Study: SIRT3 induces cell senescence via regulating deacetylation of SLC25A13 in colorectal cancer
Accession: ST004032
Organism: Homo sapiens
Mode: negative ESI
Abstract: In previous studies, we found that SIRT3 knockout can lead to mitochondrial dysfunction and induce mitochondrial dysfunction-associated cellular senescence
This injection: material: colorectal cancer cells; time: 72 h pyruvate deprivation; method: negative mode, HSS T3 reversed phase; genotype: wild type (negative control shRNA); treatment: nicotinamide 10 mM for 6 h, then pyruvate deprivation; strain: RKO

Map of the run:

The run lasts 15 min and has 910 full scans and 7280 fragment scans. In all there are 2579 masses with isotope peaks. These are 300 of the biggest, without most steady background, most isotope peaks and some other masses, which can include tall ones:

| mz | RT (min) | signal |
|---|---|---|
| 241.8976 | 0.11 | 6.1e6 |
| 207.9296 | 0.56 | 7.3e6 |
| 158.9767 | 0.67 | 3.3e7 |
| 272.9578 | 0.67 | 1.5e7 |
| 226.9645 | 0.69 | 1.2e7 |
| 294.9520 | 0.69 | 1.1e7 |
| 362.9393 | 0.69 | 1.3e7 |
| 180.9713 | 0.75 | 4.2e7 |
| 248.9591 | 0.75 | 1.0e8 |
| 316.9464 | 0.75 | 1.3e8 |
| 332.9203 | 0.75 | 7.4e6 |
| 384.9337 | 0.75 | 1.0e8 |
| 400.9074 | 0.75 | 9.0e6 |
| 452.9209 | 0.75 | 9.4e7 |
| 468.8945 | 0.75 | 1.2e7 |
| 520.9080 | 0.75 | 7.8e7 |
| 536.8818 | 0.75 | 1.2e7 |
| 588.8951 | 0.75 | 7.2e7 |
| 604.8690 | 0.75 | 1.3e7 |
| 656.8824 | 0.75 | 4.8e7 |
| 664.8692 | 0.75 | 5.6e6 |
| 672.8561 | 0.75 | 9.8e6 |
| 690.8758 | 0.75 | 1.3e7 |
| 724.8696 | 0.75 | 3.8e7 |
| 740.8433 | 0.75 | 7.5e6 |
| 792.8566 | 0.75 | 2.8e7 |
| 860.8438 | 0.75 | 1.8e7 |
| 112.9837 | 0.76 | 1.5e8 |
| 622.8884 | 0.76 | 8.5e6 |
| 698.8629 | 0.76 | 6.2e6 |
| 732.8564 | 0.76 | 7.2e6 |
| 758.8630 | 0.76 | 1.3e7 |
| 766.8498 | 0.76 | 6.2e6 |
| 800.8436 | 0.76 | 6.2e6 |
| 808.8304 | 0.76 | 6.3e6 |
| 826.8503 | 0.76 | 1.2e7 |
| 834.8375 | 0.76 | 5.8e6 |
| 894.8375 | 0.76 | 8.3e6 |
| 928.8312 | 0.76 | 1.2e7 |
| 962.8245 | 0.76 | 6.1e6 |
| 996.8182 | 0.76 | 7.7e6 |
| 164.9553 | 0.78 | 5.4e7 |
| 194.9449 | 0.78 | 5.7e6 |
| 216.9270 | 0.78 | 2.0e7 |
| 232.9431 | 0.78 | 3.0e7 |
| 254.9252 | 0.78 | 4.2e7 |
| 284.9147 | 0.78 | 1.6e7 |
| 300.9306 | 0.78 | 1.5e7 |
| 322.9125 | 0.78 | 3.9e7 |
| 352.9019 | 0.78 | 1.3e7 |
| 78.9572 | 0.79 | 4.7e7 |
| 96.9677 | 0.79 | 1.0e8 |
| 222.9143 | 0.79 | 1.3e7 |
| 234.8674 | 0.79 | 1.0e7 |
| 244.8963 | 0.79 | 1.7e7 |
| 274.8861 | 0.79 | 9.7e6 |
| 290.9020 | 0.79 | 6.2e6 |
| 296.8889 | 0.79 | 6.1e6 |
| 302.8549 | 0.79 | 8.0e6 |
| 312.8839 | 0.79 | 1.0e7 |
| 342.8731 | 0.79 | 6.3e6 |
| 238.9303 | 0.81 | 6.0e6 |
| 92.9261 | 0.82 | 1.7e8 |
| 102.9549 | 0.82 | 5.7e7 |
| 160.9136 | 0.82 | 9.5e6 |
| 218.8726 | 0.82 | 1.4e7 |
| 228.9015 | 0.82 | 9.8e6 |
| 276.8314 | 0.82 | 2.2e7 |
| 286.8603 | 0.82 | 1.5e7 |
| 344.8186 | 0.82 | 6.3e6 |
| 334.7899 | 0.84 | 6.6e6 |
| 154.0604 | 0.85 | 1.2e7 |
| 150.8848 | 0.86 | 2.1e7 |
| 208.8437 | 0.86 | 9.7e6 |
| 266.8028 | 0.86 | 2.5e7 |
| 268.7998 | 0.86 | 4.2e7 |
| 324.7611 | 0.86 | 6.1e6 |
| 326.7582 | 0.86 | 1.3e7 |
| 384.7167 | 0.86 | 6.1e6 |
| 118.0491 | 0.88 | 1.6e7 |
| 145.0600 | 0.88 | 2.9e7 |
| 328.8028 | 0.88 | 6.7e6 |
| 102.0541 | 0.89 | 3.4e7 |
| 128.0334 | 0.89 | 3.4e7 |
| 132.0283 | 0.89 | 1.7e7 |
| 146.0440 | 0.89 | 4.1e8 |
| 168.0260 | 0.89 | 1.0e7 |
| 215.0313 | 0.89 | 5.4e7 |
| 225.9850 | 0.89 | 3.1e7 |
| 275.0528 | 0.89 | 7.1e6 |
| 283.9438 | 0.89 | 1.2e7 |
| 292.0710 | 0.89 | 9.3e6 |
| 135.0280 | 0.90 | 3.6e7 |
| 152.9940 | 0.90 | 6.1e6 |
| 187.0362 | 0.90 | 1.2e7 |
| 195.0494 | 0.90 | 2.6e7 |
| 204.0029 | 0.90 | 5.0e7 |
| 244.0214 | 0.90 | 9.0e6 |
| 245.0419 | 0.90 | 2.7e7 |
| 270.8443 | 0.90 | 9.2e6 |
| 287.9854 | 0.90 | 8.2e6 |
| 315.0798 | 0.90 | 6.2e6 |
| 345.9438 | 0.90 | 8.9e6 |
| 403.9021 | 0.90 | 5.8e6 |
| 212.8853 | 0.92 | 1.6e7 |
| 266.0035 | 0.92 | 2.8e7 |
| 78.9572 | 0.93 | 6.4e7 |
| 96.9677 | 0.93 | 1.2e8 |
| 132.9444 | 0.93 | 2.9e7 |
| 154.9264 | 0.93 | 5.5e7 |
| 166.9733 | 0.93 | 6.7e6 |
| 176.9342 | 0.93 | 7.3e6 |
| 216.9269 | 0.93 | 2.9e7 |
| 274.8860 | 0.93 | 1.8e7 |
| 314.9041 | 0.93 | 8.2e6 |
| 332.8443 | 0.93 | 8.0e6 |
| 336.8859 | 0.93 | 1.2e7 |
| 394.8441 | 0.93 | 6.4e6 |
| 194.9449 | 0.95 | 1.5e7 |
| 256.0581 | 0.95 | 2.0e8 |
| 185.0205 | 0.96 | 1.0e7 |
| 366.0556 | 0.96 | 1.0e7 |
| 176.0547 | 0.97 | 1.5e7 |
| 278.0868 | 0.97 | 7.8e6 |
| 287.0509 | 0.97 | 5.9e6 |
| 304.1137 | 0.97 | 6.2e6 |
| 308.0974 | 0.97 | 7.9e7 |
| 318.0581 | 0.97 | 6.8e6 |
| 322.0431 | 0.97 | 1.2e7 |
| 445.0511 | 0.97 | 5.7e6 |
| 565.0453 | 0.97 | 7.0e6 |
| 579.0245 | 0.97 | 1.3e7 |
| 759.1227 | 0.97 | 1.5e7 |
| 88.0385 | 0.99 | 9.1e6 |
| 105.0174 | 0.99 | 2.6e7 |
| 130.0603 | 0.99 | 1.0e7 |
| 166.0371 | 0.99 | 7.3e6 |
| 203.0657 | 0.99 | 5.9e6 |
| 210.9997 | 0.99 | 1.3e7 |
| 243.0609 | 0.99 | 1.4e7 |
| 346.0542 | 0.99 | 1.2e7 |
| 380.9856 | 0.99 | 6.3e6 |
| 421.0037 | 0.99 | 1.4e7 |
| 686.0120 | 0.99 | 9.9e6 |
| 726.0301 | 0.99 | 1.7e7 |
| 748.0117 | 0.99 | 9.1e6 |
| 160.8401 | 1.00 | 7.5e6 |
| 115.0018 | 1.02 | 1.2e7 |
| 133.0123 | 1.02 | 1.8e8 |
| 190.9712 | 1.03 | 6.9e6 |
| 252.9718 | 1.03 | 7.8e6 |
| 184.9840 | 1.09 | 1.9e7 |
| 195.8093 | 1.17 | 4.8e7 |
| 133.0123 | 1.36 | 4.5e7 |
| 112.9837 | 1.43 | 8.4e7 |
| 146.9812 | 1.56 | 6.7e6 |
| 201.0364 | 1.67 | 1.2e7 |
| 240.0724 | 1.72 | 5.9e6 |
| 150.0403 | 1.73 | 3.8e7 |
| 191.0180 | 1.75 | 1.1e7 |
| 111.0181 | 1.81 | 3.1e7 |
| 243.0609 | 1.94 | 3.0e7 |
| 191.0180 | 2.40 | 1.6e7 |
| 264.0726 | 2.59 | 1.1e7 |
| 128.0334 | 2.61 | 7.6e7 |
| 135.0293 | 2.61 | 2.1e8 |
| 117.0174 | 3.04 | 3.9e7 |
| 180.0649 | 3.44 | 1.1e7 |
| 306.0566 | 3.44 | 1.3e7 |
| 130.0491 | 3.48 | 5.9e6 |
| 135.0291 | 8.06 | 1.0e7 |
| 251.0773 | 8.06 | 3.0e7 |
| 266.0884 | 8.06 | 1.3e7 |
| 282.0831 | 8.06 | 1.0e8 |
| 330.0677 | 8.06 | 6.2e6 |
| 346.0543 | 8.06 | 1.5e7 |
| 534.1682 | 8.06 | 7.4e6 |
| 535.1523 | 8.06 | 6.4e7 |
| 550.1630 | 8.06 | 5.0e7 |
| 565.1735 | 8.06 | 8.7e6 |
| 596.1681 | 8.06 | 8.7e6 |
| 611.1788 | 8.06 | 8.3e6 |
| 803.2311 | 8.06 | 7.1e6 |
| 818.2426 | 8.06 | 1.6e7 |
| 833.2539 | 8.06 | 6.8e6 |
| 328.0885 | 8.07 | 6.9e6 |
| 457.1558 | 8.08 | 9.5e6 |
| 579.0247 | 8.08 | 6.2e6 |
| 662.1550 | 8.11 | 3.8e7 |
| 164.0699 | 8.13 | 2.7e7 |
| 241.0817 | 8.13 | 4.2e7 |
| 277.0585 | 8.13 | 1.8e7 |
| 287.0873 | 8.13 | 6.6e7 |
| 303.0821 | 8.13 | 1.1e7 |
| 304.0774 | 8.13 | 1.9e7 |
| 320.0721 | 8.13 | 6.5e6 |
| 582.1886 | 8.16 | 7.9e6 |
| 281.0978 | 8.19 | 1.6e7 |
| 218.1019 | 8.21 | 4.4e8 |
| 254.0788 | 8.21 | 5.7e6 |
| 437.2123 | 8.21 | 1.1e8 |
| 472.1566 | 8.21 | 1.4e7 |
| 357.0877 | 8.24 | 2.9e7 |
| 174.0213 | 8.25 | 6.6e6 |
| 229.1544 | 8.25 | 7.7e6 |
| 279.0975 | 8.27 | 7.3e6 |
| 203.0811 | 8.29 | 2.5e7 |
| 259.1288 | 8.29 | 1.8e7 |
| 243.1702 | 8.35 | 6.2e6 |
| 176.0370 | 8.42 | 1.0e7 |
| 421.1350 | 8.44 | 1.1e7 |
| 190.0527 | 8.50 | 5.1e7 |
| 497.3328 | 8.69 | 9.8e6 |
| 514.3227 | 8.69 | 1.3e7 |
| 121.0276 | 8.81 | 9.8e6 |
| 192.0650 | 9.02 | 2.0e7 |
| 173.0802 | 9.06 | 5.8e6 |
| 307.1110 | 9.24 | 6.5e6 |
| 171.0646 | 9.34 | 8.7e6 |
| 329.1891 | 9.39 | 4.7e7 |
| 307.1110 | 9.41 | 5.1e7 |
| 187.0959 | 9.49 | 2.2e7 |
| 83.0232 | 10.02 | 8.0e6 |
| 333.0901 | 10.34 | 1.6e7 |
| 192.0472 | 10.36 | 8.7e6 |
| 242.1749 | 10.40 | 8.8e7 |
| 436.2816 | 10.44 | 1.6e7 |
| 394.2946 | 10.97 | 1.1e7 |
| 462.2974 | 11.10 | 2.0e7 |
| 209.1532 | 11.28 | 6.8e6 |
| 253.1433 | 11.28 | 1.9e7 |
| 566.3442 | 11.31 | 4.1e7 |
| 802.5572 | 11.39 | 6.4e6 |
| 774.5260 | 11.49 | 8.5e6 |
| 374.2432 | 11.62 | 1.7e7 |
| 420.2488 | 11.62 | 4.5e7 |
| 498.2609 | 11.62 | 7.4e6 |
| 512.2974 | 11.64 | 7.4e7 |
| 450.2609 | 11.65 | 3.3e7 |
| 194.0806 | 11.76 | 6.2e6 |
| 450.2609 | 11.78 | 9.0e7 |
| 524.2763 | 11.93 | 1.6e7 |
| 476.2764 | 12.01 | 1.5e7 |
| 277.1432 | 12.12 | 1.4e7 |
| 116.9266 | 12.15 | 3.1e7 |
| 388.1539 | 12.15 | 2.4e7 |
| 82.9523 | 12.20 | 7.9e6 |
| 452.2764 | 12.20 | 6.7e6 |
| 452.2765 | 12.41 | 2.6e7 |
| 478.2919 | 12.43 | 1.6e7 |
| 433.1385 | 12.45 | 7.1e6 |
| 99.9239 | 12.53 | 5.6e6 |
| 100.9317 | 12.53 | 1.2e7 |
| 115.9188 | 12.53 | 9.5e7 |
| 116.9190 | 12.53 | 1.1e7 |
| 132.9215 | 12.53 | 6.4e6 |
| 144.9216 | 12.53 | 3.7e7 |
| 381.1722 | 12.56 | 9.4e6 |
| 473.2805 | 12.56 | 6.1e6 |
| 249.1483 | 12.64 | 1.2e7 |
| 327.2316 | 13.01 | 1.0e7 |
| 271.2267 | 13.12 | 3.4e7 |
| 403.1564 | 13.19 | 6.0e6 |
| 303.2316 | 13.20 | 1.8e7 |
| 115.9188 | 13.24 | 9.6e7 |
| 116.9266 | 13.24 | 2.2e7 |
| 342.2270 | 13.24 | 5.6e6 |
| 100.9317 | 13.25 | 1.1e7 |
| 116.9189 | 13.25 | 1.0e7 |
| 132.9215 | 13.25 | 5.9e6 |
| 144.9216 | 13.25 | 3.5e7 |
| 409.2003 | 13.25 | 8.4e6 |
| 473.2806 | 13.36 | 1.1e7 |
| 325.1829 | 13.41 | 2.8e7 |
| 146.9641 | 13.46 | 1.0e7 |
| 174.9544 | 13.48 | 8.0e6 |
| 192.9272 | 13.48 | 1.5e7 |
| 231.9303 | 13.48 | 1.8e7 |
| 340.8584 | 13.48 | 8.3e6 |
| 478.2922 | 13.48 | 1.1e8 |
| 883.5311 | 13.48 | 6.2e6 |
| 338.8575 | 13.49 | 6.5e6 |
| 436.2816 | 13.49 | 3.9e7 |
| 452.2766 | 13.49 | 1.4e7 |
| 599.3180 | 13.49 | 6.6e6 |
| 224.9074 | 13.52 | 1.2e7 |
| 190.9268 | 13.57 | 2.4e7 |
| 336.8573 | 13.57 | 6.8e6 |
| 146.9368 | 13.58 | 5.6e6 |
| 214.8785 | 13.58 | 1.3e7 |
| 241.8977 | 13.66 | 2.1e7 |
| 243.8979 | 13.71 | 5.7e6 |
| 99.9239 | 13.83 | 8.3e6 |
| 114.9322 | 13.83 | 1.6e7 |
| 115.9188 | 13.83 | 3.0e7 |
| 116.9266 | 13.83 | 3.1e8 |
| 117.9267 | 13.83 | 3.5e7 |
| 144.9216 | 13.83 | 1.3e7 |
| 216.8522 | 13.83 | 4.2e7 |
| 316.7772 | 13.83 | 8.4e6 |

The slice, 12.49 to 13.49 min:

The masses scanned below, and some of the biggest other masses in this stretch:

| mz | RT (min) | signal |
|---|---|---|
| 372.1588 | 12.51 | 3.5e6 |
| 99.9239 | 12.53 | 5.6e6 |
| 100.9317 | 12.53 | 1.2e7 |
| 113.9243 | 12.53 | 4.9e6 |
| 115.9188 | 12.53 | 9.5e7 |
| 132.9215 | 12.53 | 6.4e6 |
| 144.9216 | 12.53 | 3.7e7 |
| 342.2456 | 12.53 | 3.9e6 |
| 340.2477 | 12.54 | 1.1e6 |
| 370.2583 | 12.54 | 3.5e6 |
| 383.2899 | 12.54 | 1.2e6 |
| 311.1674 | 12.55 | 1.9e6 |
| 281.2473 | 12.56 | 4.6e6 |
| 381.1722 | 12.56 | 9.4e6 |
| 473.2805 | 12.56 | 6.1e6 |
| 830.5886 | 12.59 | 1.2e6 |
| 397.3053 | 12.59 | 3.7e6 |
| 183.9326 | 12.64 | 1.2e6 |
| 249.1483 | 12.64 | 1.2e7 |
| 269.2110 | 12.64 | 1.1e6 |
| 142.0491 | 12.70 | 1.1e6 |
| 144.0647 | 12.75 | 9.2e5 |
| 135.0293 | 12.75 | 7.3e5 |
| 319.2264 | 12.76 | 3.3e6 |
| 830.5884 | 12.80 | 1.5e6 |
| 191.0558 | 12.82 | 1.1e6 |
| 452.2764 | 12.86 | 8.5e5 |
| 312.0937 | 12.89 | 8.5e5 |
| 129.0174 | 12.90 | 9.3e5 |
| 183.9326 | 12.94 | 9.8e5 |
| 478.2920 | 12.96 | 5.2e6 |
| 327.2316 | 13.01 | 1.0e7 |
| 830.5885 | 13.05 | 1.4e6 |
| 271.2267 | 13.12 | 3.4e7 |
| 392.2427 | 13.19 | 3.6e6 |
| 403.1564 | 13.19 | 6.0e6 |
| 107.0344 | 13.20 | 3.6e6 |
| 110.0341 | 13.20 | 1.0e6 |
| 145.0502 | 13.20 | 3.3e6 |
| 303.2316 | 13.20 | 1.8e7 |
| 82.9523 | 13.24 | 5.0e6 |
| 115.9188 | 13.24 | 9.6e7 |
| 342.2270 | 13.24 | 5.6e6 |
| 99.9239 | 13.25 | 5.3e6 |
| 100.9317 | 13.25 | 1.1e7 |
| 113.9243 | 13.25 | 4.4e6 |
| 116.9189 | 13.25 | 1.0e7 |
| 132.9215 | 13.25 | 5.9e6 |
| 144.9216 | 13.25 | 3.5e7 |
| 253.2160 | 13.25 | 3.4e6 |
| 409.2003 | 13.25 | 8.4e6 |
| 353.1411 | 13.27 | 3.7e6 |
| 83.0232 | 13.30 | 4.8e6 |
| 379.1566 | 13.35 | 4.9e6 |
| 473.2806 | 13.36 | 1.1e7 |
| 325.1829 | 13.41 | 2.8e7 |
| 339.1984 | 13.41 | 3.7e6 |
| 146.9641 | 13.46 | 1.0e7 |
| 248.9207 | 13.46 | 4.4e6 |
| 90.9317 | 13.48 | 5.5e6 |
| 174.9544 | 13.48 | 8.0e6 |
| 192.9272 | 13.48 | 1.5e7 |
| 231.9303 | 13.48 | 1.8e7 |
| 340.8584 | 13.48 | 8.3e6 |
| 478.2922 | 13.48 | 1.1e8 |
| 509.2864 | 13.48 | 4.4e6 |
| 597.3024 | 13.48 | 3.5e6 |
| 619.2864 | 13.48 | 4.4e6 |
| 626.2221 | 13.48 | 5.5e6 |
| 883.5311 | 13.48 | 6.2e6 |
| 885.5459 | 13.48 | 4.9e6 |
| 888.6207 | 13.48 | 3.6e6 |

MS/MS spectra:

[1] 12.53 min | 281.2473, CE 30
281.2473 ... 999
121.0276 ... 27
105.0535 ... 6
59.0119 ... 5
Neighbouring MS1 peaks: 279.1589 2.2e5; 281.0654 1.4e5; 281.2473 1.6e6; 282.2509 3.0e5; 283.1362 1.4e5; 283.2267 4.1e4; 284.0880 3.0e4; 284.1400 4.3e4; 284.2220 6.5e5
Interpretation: Ion formula C18H33O2-; adduct and structure open. Possibly formed in the source.

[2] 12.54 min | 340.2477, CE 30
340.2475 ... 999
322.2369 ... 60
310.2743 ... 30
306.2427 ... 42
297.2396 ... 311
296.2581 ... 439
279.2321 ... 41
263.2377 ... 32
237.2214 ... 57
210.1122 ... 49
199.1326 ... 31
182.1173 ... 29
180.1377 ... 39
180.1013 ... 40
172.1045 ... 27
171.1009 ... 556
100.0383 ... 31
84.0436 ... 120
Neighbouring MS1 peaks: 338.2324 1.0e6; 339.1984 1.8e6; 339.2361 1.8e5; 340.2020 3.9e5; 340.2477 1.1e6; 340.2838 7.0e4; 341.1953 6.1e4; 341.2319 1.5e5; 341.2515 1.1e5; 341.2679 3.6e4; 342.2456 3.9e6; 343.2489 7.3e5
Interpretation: C19H34NO4-; most likely C19H35NO4 as [M-H]-. No structure assigned. Estimated probability 0.71.
Peaks: 340.2475 = C19H34NO4- (precursor); 322.2369 = C19H32NO3- (loss of H2O); 296.2581 = C18H34NO2- (loss of CO2); 279.2321 = C18H31O2- (loss of CH3NO2); 237.2214 = C16H29O- (loss of C3H5NO3); 210.1122 = C11H16NO3- (loss of C8H18O); 199.1326 = C11H19O3- (loss of C8H15NO); 182.1173 = C10H16NO2- (loss of C9H18O2); 180.1377 = C11H18NO- (loss of C8H16O3); 180.1013 = C10H14NO2- (loss of C9H20O2); 171.1009 = C9H15O3- (loss of C10H19NO)

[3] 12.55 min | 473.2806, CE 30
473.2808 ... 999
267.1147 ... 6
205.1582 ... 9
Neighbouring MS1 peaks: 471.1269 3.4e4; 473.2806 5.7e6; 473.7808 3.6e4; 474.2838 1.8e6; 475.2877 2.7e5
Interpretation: Ion formula C28H42O4P-; adduct and structure open. A better scan would help confirm this. Estimated probability 0.96.
Peaks: 473.2808 = C28H42O4P- (precursor); 267.1147 = C14H20O3P-; 205.1582 = C14H21O-

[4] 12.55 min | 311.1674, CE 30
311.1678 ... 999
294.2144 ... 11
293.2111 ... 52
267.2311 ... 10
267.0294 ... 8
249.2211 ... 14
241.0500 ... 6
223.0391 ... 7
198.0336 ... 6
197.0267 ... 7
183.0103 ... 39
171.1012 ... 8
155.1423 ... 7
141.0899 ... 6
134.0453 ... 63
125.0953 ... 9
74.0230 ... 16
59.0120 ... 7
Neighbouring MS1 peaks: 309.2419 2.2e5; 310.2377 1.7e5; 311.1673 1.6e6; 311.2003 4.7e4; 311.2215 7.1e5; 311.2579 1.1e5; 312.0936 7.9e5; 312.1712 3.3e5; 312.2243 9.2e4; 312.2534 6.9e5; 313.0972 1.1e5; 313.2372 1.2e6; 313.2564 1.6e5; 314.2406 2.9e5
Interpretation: Ion formula C17H27O3S-; adduct and structure open. A better scan would help confirm this.

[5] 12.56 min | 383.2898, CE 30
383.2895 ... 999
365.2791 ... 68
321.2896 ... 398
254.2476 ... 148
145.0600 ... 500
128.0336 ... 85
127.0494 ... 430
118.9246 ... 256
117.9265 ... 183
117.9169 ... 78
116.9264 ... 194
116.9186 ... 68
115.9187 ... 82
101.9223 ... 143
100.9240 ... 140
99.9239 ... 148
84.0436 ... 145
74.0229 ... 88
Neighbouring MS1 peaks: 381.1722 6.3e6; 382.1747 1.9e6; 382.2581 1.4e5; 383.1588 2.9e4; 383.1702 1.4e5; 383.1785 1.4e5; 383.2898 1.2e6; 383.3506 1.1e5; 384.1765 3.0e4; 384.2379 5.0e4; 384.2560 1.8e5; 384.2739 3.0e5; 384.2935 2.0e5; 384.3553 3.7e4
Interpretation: [M-H]- of C21H40N2O4; a weak lead is Gln-C16:0, CCCCCCCCCCCCCCCC(=O)NC(CCC(N)=O)C(=O)O or something close to it.

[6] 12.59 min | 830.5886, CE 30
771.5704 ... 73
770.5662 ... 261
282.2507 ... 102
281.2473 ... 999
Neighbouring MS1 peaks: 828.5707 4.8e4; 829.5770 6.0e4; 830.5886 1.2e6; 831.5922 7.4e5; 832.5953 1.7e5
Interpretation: [M+HCOO]- of PC 18:1_18:1, C44H84NO8P (rule-based lipid annotation).
Peaks: 770.5662 = C43H81NO8P- (loss of C2H4O2); 281.2473 = C18H33O2-

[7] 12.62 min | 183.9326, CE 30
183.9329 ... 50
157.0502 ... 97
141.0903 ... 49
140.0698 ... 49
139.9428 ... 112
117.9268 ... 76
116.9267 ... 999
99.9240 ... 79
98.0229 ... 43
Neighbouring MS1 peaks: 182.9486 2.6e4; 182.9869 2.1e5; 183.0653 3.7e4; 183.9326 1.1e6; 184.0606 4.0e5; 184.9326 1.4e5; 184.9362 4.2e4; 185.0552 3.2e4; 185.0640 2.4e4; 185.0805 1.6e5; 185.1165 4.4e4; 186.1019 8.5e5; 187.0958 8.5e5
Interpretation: Reads as inorganic or metal-containing ion. Estimated probability 0.80.

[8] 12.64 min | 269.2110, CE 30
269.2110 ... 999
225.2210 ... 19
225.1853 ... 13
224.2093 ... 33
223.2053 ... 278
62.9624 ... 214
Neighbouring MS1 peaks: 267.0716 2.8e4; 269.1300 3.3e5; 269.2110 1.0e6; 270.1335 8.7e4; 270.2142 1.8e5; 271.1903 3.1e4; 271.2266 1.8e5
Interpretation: Ion formula C16H29O3-; adduct and structure open. Estimated probability 1.00.
Peaks: 269.2110 = C16H29O3- (precursor); 225.2210 = C15H29O- (loss of CO2); 225.1853 = C14H25O2- (loss of C2H4O); 223.2053 = C15H27O- (loss of CH2O2)

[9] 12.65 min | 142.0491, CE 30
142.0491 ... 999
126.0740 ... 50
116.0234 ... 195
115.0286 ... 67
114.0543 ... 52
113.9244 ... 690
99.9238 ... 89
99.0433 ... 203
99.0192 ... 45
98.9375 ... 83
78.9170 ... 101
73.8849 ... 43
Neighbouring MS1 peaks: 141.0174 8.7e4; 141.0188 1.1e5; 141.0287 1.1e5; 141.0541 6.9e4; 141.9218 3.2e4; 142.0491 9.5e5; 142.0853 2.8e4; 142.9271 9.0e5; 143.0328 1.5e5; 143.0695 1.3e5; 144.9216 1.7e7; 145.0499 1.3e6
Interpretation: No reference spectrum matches. No formula scored well. Losses from the precursor: HNCO to 99.0433.

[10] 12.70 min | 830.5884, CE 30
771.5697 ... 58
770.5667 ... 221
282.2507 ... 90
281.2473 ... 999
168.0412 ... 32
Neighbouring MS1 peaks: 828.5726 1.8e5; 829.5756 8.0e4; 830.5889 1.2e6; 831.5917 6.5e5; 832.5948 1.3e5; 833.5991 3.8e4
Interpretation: PC 18:1_18:1, C44H84NO8P, [M+HCOO]-; phosphatidylcholine by its class-specific fragments. Double-bond positions are not determined.
Peaks: 770.5667 = C43H81NO8P- (loss of C2H4O2); 281.2473 = C18H33O2-

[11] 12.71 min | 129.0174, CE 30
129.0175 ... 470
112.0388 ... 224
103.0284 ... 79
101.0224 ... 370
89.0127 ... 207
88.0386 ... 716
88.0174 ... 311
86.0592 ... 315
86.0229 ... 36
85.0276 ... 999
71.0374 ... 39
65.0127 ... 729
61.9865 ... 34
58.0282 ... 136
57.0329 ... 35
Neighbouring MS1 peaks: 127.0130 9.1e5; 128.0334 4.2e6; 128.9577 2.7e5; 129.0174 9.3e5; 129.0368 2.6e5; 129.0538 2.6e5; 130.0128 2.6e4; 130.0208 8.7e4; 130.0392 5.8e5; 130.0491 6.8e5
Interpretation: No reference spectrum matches. No formula scored well. Losses from the precursor: CO to 101.0224, CO2 to 85.0276.

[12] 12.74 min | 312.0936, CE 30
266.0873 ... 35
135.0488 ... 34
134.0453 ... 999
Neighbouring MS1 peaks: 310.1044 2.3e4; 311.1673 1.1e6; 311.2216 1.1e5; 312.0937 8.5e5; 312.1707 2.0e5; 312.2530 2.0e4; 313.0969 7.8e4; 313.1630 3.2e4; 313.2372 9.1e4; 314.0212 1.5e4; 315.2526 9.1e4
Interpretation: Ion formula C11H14N5O6-; adduct and structure open. Estimated probability 1.00. Likely class: Purine nucleosides.
Peaks: 134.0453 = C4H8NO4- (loss of C7H6N4O2)

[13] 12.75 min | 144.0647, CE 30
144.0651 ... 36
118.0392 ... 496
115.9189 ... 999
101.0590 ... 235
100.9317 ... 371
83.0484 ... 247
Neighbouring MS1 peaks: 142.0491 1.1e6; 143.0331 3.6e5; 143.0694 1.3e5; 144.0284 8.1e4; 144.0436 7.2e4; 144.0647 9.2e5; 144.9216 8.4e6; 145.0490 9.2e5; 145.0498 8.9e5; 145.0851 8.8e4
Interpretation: Reads as inorganic or metal-containing ion. Estimated probability 0.80.

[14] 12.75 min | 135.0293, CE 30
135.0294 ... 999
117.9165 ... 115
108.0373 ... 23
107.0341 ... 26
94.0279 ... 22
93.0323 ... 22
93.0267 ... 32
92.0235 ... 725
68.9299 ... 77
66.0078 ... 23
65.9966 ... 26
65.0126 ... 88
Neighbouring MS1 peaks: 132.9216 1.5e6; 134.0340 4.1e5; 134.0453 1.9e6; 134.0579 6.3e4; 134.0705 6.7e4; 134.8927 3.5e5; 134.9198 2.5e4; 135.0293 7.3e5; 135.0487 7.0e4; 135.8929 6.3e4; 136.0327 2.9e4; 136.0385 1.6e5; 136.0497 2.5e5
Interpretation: Tentative composition C4H7O5-. This spectrum alone may not be enough to confirm it.

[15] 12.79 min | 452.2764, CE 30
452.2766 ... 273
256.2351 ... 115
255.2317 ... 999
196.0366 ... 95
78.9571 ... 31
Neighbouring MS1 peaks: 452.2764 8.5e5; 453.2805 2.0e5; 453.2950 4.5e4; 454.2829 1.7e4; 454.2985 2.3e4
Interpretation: lysophosphatidylethanolamine; LPE 16:0; C21H44NO7P; [M-H]-.
Peaks: 452.2766 = C21H43NO7P- (precursor); 255.2317 = C16H31O2- (loss of C5H12NO5P); 196.0366 = C5H11NO5P-

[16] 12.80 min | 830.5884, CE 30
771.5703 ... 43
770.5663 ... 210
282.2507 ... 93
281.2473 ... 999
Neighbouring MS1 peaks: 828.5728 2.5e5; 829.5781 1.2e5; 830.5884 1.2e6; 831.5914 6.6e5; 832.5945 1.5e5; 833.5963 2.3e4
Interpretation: Lipid: PC 18:1_18:1 (C44H84NO8P, [M+HCOO]-). Chain lengths come from the fragments; sn-positions and double-bond positions are open.
Peaks: 770.5663 = C43H81NO8P- (loss of C2H4O2); 281.2473 = C18H33O2-

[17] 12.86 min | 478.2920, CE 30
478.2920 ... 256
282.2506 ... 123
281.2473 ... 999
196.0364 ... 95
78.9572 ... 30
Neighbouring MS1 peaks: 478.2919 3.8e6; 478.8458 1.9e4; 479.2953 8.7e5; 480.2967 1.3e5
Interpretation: [M-H]- of LPE 18:1, C23H46NO7P (rule-based lipid annotation).
Peaks: 478.2920 = C23H45NO7P- (precursor); 281.2473 = C18H33O2- (loss of C5H12NO5P); 196.0364 = C5H11NO5P-

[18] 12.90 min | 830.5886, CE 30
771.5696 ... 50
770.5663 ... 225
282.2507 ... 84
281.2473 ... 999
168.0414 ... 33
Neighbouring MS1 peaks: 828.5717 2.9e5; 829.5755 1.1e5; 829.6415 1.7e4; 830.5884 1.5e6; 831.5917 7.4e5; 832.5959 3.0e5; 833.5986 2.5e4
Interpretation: [M+HCOO]- of PC 18:1_18:1, C44H84NO8P (rule-based lipid annotation). Double-bond positions are not determined.
Peaks: 770.5663 = C43H81NO8P- (loss of C2H4O2); 281.2473 = C18H33O2-

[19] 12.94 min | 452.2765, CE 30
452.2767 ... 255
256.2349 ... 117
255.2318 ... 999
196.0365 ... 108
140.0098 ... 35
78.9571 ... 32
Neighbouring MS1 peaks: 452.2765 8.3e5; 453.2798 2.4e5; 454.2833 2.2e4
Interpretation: Level 3: LPE 16:0 | C21H44NO7P | [M-H]-. The spectrum gives chain length, not branching or attachment site.
Peaks: 452.2767 = C21H43NO7P- (precursor); 255.2318 = C16H31O2- (loss of C5H12NO5P); 196.0365 = C5H11NO5P-

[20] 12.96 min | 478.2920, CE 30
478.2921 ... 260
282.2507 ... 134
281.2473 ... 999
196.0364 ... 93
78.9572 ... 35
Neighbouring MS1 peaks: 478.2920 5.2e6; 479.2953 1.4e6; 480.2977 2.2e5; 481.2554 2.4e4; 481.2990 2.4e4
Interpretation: lysophosphatidylethanolamine; LPE 18:1; C23H46NO7P; [M-H]-.
Peaks: 478.2921 = C23H45NO7P- (precursor); 281.2473 = C18H33O2- (loss of C5H12NO5P); 196.0364 = C5H11NO5P-

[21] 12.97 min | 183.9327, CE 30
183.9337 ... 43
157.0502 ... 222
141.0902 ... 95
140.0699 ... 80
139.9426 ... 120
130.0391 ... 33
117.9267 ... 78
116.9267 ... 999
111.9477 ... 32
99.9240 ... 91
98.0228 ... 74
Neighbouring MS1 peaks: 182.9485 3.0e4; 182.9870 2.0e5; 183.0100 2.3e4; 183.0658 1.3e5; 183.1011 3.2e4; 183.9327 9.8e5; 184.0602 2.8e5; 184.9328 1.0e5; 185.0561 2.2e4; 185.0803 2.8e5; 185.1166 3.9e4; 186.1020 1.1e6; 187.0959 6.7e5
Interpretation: Reads as inorganic or metal-containing ion. Estimated probability 0.80.

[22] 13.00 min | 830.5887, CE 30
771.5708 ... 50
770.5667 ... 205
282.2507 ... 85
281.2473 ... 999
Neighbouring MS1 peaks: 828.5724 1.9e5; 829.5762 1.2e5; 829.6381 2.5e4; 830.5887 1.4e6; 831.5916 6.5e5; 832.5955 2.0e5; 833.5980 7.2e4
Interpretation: Level 3: PC 18:1_18:1 | C44H84NO8P | [M+HCOO]-. Double-bond positions are not determined.
Peaks: 770.5667 = C43H81NO8P- (loss of C2H4O2); 281.2473 = C18H33O2-

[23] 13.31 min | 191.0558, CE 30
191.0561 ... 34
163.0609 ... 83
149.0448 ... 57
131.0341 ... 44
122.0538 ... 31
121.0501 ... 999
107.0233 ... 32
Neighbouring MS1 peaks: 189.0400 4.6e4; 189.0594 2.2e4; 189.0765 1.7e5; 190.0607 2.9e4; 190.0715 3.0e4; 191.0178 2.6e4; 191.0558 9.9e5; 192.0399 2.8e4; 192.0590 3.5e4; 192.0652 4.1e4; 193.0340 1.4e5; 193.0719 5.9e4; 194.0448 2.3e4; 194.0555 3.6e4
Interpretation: Tentative composition C7H11O6-. Another ion of the same compound would help confirm this. Estimated probability 0.82.
Peaks: 191.0561 = C7H11O6- (precursor); 163.0609 = C6H11O5- (loss of CO); 149.0448 = C5H9O5- (loss of C2H2O); 131.0341 = C5H7O4- (loss of C2H4O2); 121.0501 = C4H9O4- (loss of C3H2O2)

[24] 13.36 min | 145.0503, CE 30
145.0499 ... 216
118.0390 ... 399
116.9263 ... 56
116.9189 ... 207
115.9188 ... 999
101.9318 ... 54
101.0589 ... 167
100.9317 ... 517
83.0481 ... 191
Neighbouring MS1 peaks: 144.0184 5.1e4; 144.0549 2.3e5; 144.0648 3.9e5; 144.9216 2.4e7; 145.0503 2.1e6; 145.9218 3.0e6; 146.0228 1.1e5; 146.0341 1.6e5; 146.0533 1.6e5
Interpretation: Ion formula C6H9O4-; adduct and structure open. Some main peaks are unassigned, so the spectrum may be mixed. The spectrum may be mixed.

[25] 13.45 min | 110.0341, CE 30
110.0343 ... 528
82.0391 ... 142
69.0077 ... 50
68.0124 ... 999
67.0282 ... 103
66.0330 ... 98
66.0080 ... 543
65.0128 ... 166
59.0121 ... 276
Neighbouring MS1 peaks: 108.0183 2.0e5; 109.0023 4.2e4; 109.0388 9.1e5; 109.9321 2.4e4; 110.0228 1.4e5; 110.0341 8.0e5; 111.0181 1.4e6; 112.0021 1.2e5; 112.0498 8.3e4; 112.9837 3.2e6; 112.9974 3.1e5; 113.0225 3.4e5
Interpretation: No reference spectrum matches. No formula scored well. Losses from the precursor: CO to 82.0391, HNCO to 67.0282, CH3NO to 65.0128.

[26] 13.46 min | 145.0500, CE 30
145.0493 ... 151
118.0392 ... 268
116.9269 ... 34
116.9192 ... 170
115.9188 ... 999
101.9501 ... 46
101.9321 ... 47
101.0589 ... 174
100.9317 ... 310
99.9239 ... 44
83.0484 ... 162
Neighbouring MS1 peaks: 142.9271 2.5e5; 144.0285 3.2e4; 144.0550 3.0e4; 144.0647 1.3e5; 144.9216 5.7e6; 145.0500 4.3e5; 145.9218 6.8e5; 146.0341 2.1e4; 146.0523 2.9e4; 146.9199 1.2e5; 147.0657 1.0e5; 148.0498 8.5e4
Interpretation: Ion formula C6H9O4-; adduct and structure open. Some main peaks are unassigned, so the spectrum may be mixed. The spectrum may be mixed.

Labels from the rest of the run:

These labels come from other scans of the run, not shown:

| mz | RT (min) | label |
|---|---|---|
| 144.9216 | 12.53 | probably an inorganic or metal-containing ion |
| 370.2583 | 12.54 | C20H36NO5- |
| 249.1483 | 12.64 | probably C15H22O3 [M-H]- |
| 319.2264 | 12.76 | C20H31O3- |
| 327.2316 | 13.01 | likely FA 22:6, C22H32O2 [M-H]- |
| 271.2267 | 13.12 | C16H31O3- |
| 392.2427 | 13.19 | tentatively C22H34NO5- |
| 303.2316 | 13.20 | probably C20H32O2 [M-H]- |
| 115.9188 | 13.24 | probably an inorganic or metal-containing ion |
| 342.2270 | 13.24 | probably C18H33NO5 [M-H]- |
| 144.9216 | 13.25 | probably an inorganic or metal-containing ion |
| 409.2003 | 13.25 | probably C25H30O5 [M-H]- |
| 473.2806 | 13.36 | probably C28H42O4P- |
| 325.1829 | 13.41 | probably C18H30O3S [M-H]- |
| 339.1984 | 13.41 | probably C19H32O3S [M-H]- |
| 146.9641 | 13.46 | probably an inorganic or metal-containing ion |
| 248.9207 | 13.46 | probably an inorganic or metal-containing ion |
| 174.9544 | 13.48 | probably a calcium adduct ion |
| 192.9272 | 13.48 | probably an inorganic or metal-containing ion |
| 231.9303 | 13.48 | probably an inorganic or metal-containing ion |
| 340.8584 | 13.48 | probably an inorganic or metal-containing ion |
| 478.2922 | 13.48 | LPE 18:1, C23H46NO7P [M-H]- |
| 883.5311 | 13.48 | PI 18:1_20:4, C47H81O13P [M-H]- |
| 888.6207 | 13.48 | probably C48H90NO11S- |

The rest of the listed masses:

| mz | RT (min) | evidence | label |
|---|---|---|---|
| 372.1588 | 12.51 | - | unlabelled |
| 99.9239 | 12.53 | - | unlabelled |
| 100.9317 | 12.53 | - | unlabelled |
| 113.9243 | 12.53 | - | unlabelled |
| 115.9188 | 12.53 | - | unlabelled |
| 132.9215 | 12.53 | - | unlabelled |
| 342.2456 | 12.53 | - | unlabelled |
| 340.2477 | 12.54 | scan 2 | probably C19H35NO4 [M-H]- |
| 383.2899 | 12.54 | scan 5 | tentatively Gln-C16:0 or an isomer, C21H40N2O4 [M-H]- |
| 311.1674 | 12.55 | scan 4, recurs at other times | probably C17H27O3S- (perhaps background, or a peak's tail) |
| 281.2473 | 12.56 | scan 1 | probably C18H33O2- |
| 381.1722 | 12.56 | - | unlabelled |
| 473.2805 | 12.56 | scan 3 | probably C28H42O4P- |
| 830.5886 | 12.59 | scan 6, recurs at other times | PC 18:1_18:1, C44H84NO8P [M+HCOO]- (perhaps background, or a peak's tail) |
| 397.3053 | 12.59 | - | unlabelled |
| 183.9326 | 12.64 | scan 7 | probably an inorganic or metal-containing ion |
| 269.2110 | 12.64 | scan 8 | C16H29O3- |
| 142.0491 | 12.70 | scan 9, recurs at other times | unlabelled (perhaps background, or a peak's tail) |
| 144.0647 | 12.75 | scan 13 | probably an inorganic or metal-containing ion |
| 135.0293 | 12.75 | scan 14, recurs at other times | tentatively C4H7O5- (perhaps background, or a peak's tail) |
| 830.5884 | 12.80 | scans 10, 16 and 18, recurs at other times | PC 18:1_18:1, C44H84NO8P [M+HCOO]- (perhaps background, or a peak's tail) |
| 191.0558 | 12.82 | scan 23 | tentatively C7H11O6- |
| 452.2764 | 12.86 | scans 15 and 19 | LPE 16:0, C21H44NO7P [M-H]- |
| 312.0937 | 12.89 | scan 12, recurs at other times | C11H14N5O6- (perhaps background, or a peak's tail) |
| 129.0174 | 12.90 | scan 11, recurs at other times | unlabelled (perhaps background, or a peak's tail) |
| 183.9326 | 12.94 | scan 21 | probably an inorganic or metal-containing ion |
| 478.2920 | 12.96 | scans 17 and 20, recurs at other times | LPE 18:1, C23H46NO7P [M-H]- (perhaps background, or a peak's tail) |
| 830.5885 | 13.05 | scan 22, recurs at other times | PC 18:1_18:1, C44H84NO8P [M+HCOO]- (perhaps background, or a peak's tail) |
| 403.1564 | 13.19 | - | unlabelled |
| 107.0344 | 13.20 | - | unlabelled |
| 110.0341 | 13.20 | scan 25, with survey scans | probably an isotope peak of 107.0344 |
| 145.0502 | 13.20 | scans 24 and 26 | probably C6H9O4- (the spectrum may be mixed) |
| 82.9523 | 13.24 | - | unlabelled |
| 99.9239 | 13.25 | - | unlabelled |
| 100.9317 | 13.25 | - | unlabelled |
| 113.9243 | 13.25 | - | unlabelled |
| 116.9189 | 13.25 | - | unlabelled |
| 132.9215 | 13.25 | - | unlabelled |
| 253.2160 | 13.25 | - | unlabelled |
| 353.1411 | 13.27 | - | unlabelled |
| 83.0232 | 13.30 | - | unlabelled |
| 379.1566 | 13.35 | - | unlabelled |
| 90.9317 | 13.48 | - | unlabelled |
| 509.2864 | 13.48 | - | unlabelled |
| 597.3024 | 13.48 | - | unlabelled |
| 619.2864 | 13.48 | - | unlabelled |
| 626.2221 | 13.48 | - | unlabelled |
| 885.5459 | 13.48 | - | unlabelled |